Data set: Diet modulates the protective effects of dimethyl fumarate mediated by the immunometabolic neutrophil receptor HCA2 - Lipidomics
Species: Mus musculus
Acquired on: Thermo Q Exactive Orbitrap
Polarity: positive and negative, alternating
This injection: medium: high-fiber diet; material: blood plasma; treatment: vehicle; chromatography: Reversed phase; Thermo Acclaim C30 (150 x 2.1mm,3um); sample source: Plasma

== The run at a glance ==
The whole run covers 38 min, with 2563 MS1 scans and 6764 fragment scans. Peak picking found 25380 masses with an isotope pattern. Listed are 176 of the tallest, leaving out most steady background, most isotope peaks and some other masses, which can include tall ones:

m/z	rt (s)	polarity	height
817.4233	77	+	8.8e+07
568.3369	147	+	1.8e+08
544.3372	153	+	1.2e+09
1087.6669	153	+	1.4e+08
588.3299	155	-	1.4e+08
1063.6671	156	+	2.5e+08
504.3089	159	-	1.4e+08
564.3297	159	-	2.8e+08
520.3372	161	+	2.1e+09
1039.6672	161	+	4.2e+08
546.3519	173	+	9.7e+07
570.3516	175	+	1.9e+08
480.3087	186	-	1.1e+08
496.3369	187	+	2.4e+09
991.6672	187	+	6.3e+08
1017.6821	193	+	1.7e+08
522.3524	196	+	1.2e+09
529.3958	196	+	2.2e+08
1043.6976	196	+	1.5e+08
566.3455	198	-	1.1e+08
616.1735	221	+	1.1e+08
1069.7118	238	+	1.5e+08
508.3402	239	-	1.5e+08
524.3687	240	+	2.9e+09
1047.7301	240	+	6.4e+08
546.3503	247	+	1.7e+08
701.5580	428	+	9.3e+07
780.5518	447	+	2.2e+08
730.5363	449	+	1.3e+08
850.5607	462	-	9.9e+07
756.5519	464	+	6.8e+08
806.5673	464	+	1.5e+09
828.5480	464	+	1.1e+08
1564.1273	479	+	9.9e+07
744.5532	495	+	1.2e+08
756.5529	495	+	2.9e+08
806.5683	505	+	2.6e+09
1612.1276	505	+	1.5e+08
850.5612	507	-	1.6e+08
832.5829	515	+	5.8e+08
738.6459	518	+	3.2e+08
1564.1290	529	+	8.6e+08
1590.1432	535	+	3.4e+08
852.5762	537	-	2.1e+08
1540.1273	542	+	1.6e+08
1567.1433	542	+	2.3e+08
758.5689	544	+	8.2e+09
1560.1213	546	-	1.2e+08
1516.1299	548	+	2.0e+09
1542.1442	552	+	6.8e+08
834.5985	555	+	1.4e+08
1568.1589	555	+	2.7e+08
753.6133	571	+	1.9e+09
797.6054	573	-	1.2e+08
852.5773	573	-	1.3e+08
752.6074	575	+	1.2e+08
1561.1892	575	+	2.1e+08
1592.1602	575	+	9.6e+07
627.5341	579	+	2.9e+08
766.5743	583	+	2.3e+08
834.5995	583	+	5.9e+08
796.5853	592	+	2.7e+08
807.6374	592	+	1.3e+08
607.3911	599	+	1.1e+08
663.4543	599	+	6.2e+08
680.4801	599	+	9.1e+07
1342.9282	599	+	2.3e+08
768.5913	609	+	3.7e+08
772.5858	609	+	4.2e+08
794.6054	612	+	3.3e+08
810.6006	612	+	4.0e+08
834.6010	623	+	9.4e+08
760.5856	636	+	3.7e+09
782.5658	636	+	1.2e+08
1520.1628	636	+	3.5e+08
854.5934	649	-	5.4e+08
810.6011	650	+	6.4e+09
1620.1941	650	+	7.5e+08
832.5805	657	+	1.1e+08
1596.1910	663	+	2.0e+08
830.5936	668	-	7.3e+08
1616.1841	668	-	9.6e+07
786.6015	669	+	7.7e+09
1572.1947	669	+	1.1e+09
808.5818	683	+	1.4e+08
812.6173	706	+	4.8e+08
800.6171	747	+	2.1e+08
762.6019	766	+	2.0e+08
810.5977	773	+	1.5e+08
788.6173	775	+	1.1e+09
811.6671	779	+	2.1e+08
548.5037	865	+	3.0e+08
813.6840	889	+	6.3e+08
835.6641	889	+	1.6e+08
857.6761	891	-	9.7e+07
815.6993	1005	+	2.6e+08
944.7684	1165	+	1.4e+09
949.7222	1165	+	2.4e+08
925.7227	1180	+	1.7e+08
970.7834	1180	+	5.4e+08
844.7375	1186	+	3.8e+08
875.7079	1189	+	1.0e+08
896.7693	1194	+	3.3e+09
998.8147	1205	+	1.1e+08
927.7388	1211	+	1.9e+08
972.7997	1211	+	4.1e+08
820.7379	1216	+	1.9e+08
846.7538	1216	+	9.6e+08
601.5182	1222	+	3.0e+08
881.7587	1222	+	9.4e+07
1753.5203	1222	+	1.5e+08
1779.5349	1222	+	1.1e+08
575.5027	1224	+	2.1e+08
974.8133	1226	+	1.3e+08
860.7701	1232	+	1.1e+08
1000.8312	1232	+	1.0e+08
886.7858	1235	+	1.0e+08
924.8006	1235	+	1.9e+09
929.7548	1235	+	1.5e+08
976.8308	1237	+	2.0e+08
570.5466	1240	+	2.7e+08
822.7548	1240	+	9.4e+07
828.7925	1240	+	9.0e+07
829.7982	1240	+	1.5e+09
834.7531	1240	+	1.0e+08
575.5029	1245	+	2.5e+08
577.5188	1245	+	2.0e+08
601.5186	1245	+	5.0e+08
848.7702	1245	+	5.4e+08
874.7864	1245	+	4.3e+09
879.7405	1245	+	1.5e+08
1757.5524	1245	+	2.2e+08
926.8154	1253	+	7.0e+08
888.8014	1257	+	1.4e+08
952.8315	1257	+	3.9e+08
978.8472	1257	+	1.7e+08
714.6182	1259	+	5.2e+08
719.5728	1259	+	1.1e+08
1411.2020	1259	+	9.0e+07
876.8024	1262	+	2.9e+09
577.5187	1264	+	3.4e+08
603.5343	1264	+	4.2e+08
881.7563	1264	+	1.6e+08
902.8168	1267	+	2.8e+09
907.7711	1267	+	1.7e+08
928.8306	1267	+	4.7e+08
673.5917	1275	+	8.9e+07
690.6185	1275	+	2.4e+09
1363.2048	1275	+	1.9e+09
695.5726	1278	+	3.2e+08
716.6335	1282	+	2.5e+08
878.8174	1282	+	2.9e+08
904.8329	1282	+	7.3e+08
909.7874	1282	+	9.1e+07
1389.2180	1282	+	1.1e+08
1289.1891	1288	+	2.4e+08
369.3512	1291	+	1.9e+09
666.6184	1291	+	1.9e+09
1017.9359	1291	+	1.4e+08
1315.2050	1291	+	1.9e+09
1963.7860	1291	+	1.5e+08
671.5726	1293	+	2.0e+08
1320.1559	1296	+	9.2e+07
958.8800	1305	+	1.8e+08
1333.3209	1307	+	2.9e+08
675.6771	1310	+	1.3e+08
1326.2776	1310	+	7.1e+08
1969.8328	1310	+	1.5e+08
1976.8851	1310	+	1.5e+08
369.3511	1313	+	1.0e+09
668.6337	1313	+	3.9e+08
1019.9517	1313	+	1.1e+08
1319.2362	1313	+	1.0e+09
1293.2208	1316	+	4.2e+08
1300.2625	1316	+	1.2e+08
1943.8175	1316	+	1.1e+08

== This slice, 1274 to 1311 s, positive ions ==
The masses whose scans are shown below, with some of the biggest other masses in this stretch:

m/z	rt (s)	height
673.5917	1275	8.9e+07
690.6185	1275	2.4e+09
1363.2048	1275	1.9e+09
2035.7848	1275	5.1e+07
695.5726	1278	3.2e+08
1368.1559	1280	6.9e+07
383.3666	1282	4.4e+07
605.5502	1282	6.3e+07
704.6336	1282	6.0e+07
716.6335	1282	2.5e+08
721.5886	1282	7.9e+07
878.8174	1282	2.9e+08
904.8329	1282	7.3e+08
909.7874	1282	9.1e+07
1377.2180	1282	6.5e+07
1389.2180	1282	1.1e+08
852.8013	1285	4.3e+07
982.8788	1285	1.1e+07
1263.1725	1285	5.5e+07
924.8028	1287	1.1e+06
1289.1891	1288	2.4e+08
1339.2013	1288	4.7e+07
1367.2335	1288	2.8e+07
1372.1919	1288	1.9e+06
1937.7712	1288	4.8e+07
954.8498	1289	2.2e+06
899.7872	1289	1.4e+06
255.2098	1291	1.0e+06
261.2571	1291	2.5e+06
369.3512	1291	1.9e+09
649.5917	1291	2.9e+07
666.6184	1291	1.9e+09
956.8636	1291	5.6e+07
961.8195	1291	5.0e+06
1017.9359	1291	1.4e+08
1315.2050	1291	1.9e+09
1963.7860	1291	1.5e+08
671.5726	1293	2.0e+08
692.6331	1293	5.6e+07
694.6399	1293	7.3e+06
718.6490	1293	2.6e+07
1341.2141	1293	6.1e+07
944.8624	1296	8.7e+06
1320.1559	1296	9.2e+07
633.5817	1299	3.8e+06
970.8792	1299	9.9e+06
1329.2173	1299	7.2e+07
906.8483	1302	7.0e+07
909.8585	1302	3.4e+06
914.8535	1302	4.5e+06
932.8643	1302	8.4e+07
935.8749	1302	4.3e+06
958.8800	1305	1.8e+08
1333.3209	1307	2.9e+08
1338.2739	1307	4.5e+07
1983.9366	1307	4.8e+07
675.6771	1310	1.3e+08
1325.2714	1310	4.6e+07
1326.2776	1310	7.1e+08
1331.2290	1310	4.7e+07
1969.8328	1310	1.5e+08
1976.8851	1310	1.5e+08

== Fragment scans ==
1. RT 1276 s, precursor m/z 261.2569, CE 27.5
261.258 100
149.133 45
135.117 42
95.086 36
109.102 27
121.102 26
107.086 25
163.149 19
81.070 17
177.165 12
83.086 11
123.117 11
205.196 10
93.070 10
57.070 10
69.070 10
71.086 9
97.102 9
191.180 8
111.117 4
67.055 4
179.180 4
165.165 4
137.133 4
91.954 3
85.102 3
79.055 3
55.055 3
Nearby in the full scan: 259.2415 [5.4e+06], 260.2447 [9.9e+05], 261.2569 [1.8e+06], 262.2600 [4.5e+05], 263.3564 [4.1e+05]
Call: Ion formula C19H33+; adduct and structure open. Confidence 1.00. Likely class: Unsaturated hydrocarbons.
Assigned peaks: 261.258 = precursor | 205.196 = C15H25+ (C4H8 lost) | 191.180 = C14H23+ (C5H10 lost) | 179.180 = C13H23+ (C6H10 lost) | 177.165 = C13H21+ (C6H12 lost) | 165.165 = C12H21+ (C7H12 lost) | 163.149 = C12H19+ (C7H14 lost) | 149.133 = C11H17+ | 137.133 = C10H17+ | 135.117 = C10H15+ | 123.117 = C9H15+ | 121.102 = C9H13+ | 111.117 = C8H15+ | 109.102 = C8H13+ | 107.086 = C8H11+ | 97.102 = C7H13+ | 95.086 = C7H11+ | 93.070 = C7H9+ | 85.102 = C6H13+ | 83.086 = C6H11+ | 81.070 = C6H9+ | 79.055 = C6H7+ | 71.086 = C5H11+ | 69.070 = C5H9+ | 67.055 = C5H7+ | 57.070 = C4H9+ | 55.055 = C4H7+

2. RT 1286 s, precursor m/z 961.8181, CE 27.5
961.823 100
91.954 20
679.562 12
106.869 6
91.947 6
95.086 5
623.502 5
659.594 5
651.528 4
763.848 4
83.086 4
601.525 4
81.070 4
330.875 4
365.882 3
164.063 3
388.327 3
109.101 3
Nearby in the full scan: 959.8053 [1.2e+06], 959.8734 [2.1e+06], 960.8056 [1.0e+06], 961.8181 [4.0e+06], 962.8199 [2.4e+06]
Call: Ion formula C61H110NaO6+; adduct and structure open. A better scan would help confirm this.

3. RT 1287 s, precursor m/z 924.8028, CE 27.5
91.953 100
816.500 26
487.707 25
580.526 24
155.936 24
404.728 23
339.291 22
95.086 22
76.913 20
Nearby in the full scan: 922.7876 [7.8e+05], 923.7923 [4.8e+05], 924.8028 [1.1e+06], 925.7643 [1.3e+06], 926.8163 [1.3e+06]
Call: Ion formula C57H107NNaO6+; adduct and structure open. This ion alone may not settle the call. Some main peaks are unassigned, so the spectrum may be mixed.

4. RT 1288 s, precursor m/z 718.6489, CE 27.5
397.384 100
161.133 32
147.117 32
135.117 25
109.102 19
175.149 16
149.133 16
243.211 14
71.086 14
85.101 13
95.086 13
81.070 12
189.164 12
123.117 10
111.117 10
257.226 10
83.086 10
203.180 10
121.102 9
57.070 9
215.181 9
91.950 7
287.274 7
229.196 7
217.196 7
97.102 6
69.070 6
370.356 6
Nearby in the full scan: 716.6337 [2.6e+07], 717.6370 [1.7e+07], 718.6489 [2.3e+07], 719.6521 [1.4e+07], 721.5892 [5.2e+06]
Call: Likely SE 29:1/20:4, CCC=CCC=CCC=CCC=CCCCCCCC(=O)OC1CCC2(C)C(=CCC3C2CCC2(C)C(C(C)CCC(CC)C(C)C)CCC32)C1 or a close isomer (C49H80O2, [M+NH4]+). Confidence 0.79. Likely class: Steroids and steroid derivatives.
Assigned peaks: 397.384 = C29H49+ | 287.274 = C21H35+ | 257.226 = C19H29+ | 243.211 = C18H27+ | 229.196 = C17H25+ | 217.196 = C16H25+ | 215.181 = C16H23+ | 203.180 = C15H23+ | 189.164 = C14H21+ | 175.149 = C13H19+ | 161.133 = C12H17+ | 149.133 = C11H17+ | 147.117 = C11H15+ | 135.117 = C10H15+ | 123.117 = C9H15+ | 121.102 = C9H13+ | 111.117 = C8H15+ | 109.102 = C8H13+ | 97.102 = C7H13+ | 95.086 = C7H11+ | 85.101 = C6H13+ | 83.086 = C6H11+ | 81.070 = C6H9+ | 71.086 = C5H11+ | 69.070 = C5H9+ | 57.070 = C4H9+
Candidates for C49H80O2 [M+NH4]+, with the chance of each: SE 29:1/20:4, CCC=CCC=CCC=CCC=CCCCCCCC(=O)OC1CCC2(C)C(=CCC3C2CCC2(C)C(C(C)CCC(CC)C(C)C)CCC32)C1 0.44 | CCCCCC=CC=CC=CC=CCCCCCCCC(=O)OC1CCC2(C)C(=CCC3C2CCC2(C)C(C(C)CCC(C)C(C)C)CCC32)C1 0.06 | CCCCCCCCCC=CC=CC=CC=CC=CC(=O)OCCC(CCC(C)C1CCC2C3CCC4CCCCC4(C)C3CCC12C)C(C)C 0.03 | not listed 0.47

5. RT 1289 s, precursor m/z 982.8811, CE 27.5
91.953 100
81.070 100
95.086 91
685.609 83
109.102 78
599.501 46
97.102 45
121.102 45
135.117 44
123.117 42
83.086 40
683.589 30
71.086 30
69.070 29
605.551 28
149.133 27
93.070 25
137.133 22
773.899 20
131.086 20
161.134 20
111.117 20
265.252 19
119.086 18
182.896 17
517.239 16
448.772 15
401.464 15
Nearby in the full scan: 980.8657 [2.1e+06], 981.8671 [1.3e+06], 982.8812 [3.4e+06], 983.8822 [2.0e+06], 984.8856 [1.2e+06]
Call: Ion formula C63H116NO6+; adduct and structure open. Confidence 0.98. Likely class: Glycerolipids.
Assigned peaks: 605.551 = C39H73O4+ | 599.501 = C39H67O4+ | 265.252 = C18H33O+ | 161.134 = C12H17+ | 149.133 = C11H17+ | 137.133 = C10H17+ | 135.117 = C10H15+ | 131.086 = C10H11+ | 123.117 = C9H15+ | 121.102 = C9H13+ | 119.086 = C9H11+ | 111.117 = C8H15+ | 109.102 = C8H13+ | 97.102 = C7H13+ | 95.086 = C7H11+ | 93.070 = C7H9+ | 83.086 = C6H11+ | 81.070 = C6H9+ | 71.086 = C5H11+ | 69.070 = C5H9+

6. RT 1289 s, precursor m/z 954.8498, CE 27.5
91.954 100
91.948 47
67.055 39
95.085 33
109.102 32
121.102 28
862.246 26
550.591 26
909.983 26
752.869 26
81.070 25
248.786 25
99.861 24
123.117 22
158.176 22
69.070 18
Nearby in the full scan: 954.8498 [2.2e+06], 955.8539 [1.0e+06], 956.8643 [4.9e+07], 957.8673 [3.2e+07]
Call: Tentative composition C61H112NO6+. Some main peaks are unassigned, so the spectrum may be mixed.

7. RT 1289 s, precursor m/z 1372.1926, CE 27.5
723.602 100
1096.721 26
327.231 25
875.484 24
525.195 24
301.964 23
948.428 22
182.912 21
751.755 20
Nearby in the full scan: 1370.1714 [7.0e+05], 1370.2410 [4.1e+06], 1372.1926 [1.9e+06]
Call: Tentative composition C94H156NaO4+. This ion alone may not settle the call. Some main peaks are unassigned, so the spectrum may be mixed.

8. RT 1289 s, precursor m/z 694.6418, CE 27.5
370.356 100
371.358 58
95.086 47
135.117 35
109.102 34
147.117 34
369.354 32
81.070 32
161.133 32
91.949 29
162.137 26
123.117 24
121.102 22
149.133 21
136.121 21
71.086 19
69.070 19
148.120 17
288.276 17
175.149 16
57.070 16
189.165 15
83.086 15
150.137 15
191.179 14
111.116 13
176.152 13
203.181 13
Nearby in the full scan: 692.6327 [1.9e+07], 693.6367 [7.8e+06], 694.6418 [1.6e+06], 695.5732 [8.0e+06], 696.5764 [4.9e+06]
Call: Tentative composition C47H82NO2+. The selected precursor is its M+2 isotope peak. Confidence 0.68.

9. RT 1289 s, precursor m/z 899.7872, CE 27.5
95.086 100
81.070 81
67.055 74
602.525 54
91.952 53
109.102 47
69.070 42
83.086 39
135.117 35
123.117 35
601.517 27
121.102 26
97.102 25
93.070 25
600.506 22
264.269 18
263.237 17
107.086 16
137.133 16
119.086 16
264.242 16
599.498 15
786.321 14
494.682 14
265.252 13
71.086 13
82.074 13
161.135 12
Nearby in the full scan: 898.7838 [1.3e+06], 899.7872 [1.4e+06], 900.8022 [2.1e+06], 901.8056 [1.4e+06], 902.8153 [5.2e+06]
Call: Tentative composition C57H104NO6+.

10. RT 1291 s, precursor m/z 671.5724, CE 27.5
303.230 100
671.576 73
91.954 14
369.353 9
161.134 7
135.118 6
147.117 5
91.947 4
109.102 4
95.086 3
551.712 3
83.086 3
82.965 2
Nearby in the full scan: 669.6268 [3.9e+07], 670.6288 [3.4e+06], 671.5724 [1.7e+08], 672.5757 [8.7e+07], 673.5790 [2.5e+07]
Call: A weak lead: CE 18:2, C45H76O2, [M+Na]+. Confidence 0.56.
Assigned peaks: 671.576 = precursor | 303.230 = C18H32NaO2+ | 161.134 = C12H17+ | 147.117 = C11H15+ | 135.118 = C10H15+ | 109.102 = C8H13+

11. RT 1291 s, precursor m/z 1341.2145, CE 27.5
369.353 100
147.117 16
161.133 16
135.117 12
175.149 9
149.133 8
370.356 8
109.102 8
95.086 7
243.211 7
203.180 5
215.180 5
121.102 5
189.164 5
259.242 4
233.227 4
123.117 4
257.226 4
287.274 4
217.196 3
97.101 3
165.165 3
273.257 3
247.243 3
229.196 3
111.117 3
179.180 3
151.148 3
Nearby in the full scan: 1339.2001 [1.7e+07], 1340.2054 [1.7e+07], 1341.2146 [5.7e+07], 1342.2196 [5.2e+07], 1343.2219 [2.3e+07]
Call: By mass alone: 161.133 C12H17+, 149.133 C11H17+, 147.117 C11H15+, 135.117 C10H15+, 121.102 C9H13+, 109.102 C8H13+, 95.086 C7H11+.

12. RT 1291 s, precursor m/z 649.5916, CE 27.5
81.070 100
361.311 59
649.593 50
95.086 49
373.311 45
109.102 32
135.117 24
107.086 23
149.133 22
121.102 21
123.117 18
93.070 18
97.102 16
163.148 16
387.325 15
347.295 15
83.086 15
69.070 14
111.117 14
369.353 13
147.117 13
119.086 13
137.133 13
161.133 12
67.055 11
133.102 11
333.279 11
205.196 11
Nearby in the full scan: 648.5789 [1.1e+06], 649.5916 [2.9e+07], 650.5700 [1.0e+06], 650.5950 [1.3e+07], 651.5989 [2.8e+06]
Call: Appears at about the same time as scan 10, and the two masses fit one molecule, C45H76O2, as [M+Na]+ there and [M+H]+ here. A weak lead: CE 18:2, C45H76O2, [M+H]+. Confidence 0.53.
Assigned peaks: 649.593 = precursor | 387.325 = C26H43O2+ | 373.311 = C25H41O2+ | 369.353 = C27H45+ | 361.311 = C24H41O2+ | 347.295 = C23H39O2+ | 333.279 = C22H37O2+ | 205.196 = C15H25+ | 163.148 = C12H19+ | 161.133 = C12H17+ | 149.133 = C11H17+ | 147.117 = C11H15+ | 137.133 = C10H17+ | 135.117 = C10H15+ | 133.102 = C10H13+ | 123.117 = C9H15+ | 121.102 = C9H13+ | 119.086 = C9H11+ | 111.117 = C8H15+ | 109.102 = C8H13+ | 107.086 = C8H11+ | 97.102 = C7H13+ | 95.086 = C7H11+ | 93.070 = C7H9+ | 83.086 = C6H11+ | 81.070 = C6H9+ | 69.070 = C5H9+ | 67.055 = C5H7+

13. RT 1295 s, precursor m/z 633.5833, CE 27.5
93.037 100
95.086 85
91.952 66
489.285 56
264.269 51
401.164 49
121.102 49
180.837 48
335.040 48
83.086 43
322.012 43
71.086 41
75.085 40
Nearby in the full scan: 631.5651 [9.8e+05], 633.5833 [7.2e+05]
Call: Tentative composition C41H77O4+. Some main peaks are unassigned, so the spectrum may be mixed.

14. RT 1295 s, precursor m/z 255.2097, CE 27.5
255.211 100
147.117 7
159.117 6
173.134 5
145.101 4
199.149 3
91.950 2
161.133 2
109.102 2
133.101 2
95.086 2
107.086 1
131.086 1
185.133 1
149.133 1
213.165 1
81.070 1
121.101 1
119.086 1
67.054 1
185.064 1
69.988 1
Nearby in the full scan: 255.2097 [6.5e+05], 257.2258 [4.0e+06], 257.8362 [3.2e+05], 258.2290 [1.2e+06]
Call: Ion formula C19H27+; adduct and structure open. Confidence 1.00. Likely class: Steroids and steroid derivatives.
Assigned peaks: 255.211 = precursor | 213.165 = C16H21+ (C3H6 lost) | 199.149 = C15H19+ (C4H8 lost) | 185.133 = C14H17+ (C5H10 lost) | 173.134 = C13H17+ (C6H10 lost) | 161.133 = C12H17+ (C7H10 lost) | 159.117 = C12H15+ (C7H12 lost) | 149.133 = C11H17+ | 147.117 = C11H15+ | 145.101 = C11H13+ | 133.101 = C10H13+ | 131.086 = C10H11+ | 121.101 = C9H13+ | 119.086 = C9H11+ | 109.102 = C8H13+ | 107.086 = C8H11+ | 95.086 = C7H11+ | 81.070 = C6H9+ | 67.054 = C5H7+
Candidates for C19H30O2 [M+H-2H2O]+, with the chance of each: CC12C=CCC1C1C(O)CC3CC(O)CCC3(C)C1CC2 0.10 | not listed 0.90

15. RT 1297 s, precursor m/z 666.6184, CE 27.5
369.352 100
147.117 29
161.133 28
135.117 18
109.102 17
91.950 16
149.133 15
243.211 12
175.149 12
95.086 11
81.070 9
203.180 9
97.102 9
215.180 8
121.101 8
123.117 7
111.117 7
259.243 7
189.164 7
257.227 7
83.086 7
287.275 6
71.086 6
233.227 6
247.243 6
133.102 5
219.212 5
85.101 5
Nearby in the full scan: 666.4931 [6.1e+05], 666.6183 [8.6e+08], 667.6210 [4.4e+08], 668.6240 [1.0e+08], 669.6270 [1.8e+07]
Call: Elutes with scan 10, and together they fit one molecule, C45H76O2, as [M+Na]+ there and [M+NH4]+ here. cholesteryl ester; CE 18:2; C45H76O2; [M+NH4]+. The chain is known only by its carbons and double bonds.
Assigned peaks: 369.352 = C27H45+ | 287.275 = C21H35+ | 259.243 = C19H31+ | 257.227 = C19H29+ | 247.243 = C18H31+ | 243.211 = C18H27+ | 233.227 = C17H29+ | 219.212 = C16H27+ | 215.180 = C16H23+ | 203.180 = C15H23+ | 189.164 = C14H21+ | 175.149 = C13H19+ | 161.133 = C12H17+ | 149.133 = C11H17+ | 147.117 = C11H15+ | 135.117 = C10H15+ | 133.102 = C10H13+ | 123.117 = C9H15+ | 121.101 = C9H13+ | 111.117 = C8H15+ | 109.102 = C8H13+ | 97.102 = C7H13+ | 95.086 = C7H11+ | 85.101 = C6H13+ | 83.086 = C6H11+ | 81.070 = C6H9+ | 71.086 = C5H11+

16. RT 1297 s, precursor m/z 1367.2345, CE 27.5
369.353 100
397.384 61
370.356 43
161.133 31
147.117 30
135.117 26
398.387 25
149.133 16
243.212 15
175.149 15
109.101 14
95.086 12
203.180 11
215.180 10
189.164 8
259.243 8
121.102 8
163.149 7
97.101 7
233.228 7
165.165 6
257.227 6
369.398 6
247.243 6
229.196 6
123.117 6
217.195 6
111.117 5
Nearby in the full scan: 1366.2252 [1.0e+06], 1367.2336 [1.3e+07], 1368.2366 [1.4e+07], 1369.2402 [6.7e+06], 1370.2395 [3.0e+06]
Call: Probably CE 20:3, C47H78O2, as [2M+NH4]+. This ion alone may not settle the call. Confidence 0.89.
Assigned peaks: 397.384 = C29H49+ | 369.353 = C27H45+ | 259.243 = C19H31+ | 257.227 = C19H29+ | 247.243 = C18H31+ | 243.212 = C18H27+ | 233.228 = C17H29+ | 229.196 = C17H25+ | 217.195 = C16H25+ | 215.180 = C16H23+ | 203.180 = C15H23+ | 189.164 = C14H21+ | 175.149 = C13H19+ | 165.165 = C12H21+ | 163.149 = C12H19+ | 161.133 = C12H17+ | 149.133 = C11H17+ | 147.117 = C11H15+ | 135.117 = C10H15+ | 123.117 = C9H15+ | 121.102 = C9H13+ | 111.117 = C8H15+ | 109.101 = C8H13+ | 97.101 = C7H13+ | 95.086 = C7H11+

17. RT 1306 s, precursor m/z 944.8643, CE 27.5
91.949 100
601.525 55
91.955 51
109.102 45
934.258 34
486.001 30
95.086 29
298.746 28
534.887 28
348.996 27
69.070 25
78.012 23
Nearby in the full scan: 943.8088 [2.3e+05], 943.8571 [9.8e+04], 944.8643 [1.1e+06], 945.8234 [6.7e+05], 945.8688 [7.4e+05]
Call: Tentative composition C60H114NO6+. Some main peaks are unassigned, so the spectrum may be mixed.

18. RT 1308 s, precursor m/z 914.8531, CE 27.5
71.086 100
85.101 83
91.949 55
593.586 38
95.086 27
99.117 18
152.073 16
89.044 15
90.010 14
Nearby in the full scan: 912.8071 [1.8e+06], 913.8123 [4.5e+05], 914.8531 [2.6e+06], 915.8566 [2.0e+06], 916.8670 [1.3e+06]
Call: Tentative composition C59H112NO5+.
Assigned peaks: 593.586 = C39H77O3+ | 99.117 = C7H15+ | 95.086 = C7H11+ | 85.101 = C6H13+ | 71.086 = C5H11+

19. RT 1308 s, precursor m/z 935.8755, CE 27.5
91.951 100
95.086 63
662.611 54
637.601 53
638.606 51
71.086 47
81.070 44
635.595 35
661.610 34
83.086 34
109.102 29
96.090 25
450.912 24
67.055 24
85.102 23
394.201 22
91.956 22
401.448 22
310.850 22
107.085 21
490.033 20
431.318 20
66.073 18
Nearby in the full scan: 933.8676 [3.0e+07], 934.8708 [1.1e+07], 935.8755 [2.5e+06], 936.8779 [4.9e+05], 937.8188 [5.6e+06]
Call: Ion formula C58H115N2O6+; adduct and structure open. This ion alone may not settle the call. Confidence 0.94.
Assigned peaks: 662.611 = C42H80NO4+ | 638.606 = C40H80NO4+ | 635.595 = C41H79O4+ | 431.318 = C27H43O4+ | 109.102 = C8H13+ | 107.085 = C8H11+ | 95.086 = C7H11+ | 85.102 = C6H13+ | 83.086 = C6H11+ | 81.070 = C6H9+ | 71.086 = C5H11+ | 67.055 = C5H7+

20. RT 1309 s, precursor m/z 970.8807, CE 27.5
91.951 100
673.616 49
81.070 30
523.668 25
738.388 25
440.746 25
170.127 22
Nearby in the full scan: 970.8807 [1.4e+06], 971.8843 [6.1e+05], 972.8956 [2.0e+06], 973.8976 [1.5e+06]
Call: Tentative composition C62H116NO6+. Some main peaks are unassigned, so the spectrum may be mixed.

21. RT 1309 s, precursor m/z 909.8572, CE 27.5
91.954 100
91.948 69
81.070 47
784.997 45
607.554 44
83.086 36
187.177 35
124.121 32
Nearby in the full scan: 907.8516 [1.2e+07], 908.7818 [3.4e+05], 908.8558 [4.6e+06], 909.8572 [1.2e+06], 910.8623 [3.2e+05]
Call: Tentative composition C56H113N2O6+. This ion alone may not settle the call. Some main peaks are unassigned, so the spectrum may be mixed.

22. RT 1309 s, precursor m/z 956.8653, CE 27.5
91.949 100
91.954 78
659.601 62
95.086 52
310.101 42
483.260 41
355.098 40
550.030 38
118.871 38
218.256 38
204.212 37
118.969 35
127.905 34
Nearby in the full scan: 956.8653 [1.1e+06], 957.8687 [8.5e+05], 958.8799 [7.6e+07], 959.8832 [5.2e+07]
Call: Tentative composition C61H114NO6+. Some main peaks are unassigned, so the spectrum may be mixed.

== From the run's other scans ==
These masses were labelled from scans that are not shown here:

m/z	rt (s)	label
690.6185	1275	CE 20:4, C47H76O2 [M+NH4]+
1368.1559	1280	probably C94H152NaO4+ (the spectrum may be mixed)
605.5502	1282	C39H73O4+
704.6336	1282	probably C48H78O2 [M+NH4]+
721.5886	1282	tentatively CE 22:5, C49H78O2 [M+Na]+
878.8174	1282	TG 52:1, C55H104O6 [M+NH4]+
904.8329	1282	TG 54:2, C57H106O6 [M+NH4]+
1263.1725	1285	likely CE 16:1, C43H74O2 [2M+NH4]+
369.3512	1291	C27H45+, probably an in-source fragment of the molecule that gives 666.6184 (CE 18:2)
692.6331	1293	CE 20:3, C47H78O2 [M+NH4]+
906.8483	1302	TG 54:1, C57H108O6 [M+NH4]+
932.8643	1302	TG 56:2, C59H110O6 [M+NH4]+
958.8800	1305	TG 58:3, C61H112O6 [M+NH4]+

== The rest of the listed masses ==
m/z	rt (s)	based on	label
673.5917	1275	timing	probably [M+H]+ of the molecule that gives 690.6185 (CE 20:4)
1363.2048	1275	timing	probably [2M+NH4]+ of the molecule that gives 690.6185 (CE 20:4)
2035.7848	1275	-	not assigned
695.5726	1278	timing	probably [M+Na]+ of the molecule that gives 690.6185 (CE 20:4)
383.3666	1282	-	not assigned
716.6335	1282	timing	probably [M+NH4]+ of the molecule that gives 721.5886 (tentatively CE 22:5)
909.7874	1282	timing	probably [M+Na]+ of the molecule that gives 904.8329 (TG 54:2)
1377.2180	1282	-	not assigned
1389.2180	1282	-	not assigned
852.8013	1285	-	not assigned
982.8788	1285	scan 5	C63H116NO6+
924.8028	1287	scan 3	probably C57H107NNaO6+ (the spectrum may be mixed)
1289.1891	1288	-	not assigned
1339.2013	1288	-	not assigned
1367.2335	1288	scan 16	likely CE 20:3, C47H78O2 [2M+NH4]+
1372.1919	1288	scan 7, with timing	probably [2M+Na]+ of the molecule that gives 1367.2335 (likely CE 20:3)
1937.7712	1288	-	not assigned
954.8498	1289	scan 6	tentatively C61H112NO6+ (the spectrum may be mixed)
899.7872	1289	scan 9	perhaps an isotope peak of C57H104NO6+
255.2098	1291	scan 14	C19H27+
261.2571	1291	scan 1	C19H33+
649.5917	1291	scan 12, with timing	probably [M+H]+ of the molecule that gives 666.6184 (CE 18:2)
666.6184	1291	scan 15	CE 18:2, C45H76O2 [M+NH4]+
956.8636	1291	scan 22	tentatively C61H114NO6+ (the spectrum may be mixed)
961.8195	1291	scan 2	probably C61H110NaO6+
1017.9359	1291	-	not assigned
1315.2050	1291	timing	probably [2M+NH4]+ of the molecule that gives 666.6184 (CE 18:2)
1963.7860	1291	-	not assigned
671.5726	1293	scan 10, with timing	probably [M+Na]+ of the molecule that gives 666.6184 (CE 18:2)
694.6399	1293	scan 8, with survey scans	probably an isotope peak of 692.6331
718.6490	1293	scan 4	likely SE 29:1/20:4 or an isomer, C49H80O2 [M+NH4]+
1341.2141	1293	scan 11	not assigned
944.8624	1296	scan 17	tentatively C60H114NO6+ (the spectrum may be mixed)
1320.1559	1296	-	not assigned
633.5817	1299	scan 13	tentatively C41H77O4+ (the spectrum may be mixed)
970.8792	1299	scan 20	tentatively C62H116NO6+ (the spectrum may be mixed)
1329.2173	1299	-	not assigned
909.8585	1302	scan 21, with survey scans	probably an isotope peak of 906.8483, and not the ion that its scan alone suggests
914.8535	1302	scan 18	tentatively C59H112NO5+
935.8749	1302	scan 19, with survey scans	probably an isotope peak of 932.8643, and not the ion that its scan alone suggests
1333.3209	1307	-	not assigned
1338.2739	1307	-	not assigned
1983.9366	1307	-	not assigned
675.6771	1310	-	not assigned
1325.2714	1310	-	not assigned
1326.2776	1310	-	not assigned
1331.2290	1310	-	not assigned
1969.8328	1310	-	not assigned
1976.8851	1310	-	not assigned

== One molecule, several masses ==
- At 1275 s, 4 masses probably come from one molecule, CE 20:4 (C47H76O2): 690.6185 [M+NH4]+, 673.5917 [M+H]+, 695.5726 [M+Na]+ and 1363.2048 [2M+NH4]+.
- At 1282 s, 2 masses probably come from one molecule, TG 54:2 (C57H106O6): 904.8329 [M+NH4]+ and 909.7874 [M+Na]+.
- At 1282 s, 2 masses probably come from one molecule, tentatively CE 22:5 (C49H78O2): 721.5886 [M+Na]+ and 716.6335 [M+NH4]+.
- At 1288 s, 2 masses probably come from one molecule, likely CE 20:3 (C47H78O2): 1367.2335 [2M+NH4]+ and 1372.1919 [2M+Na]+.
- At 1291 s, 5 masses probably come from one molecule, CE 18:2 (C45H76O2): 666.6184 [M+NH4]+, 649.5917 [M+H]+, 671.5726 [M+Na]+, 1315.2050 [2M+NH4]+ and 369.3512 fragment.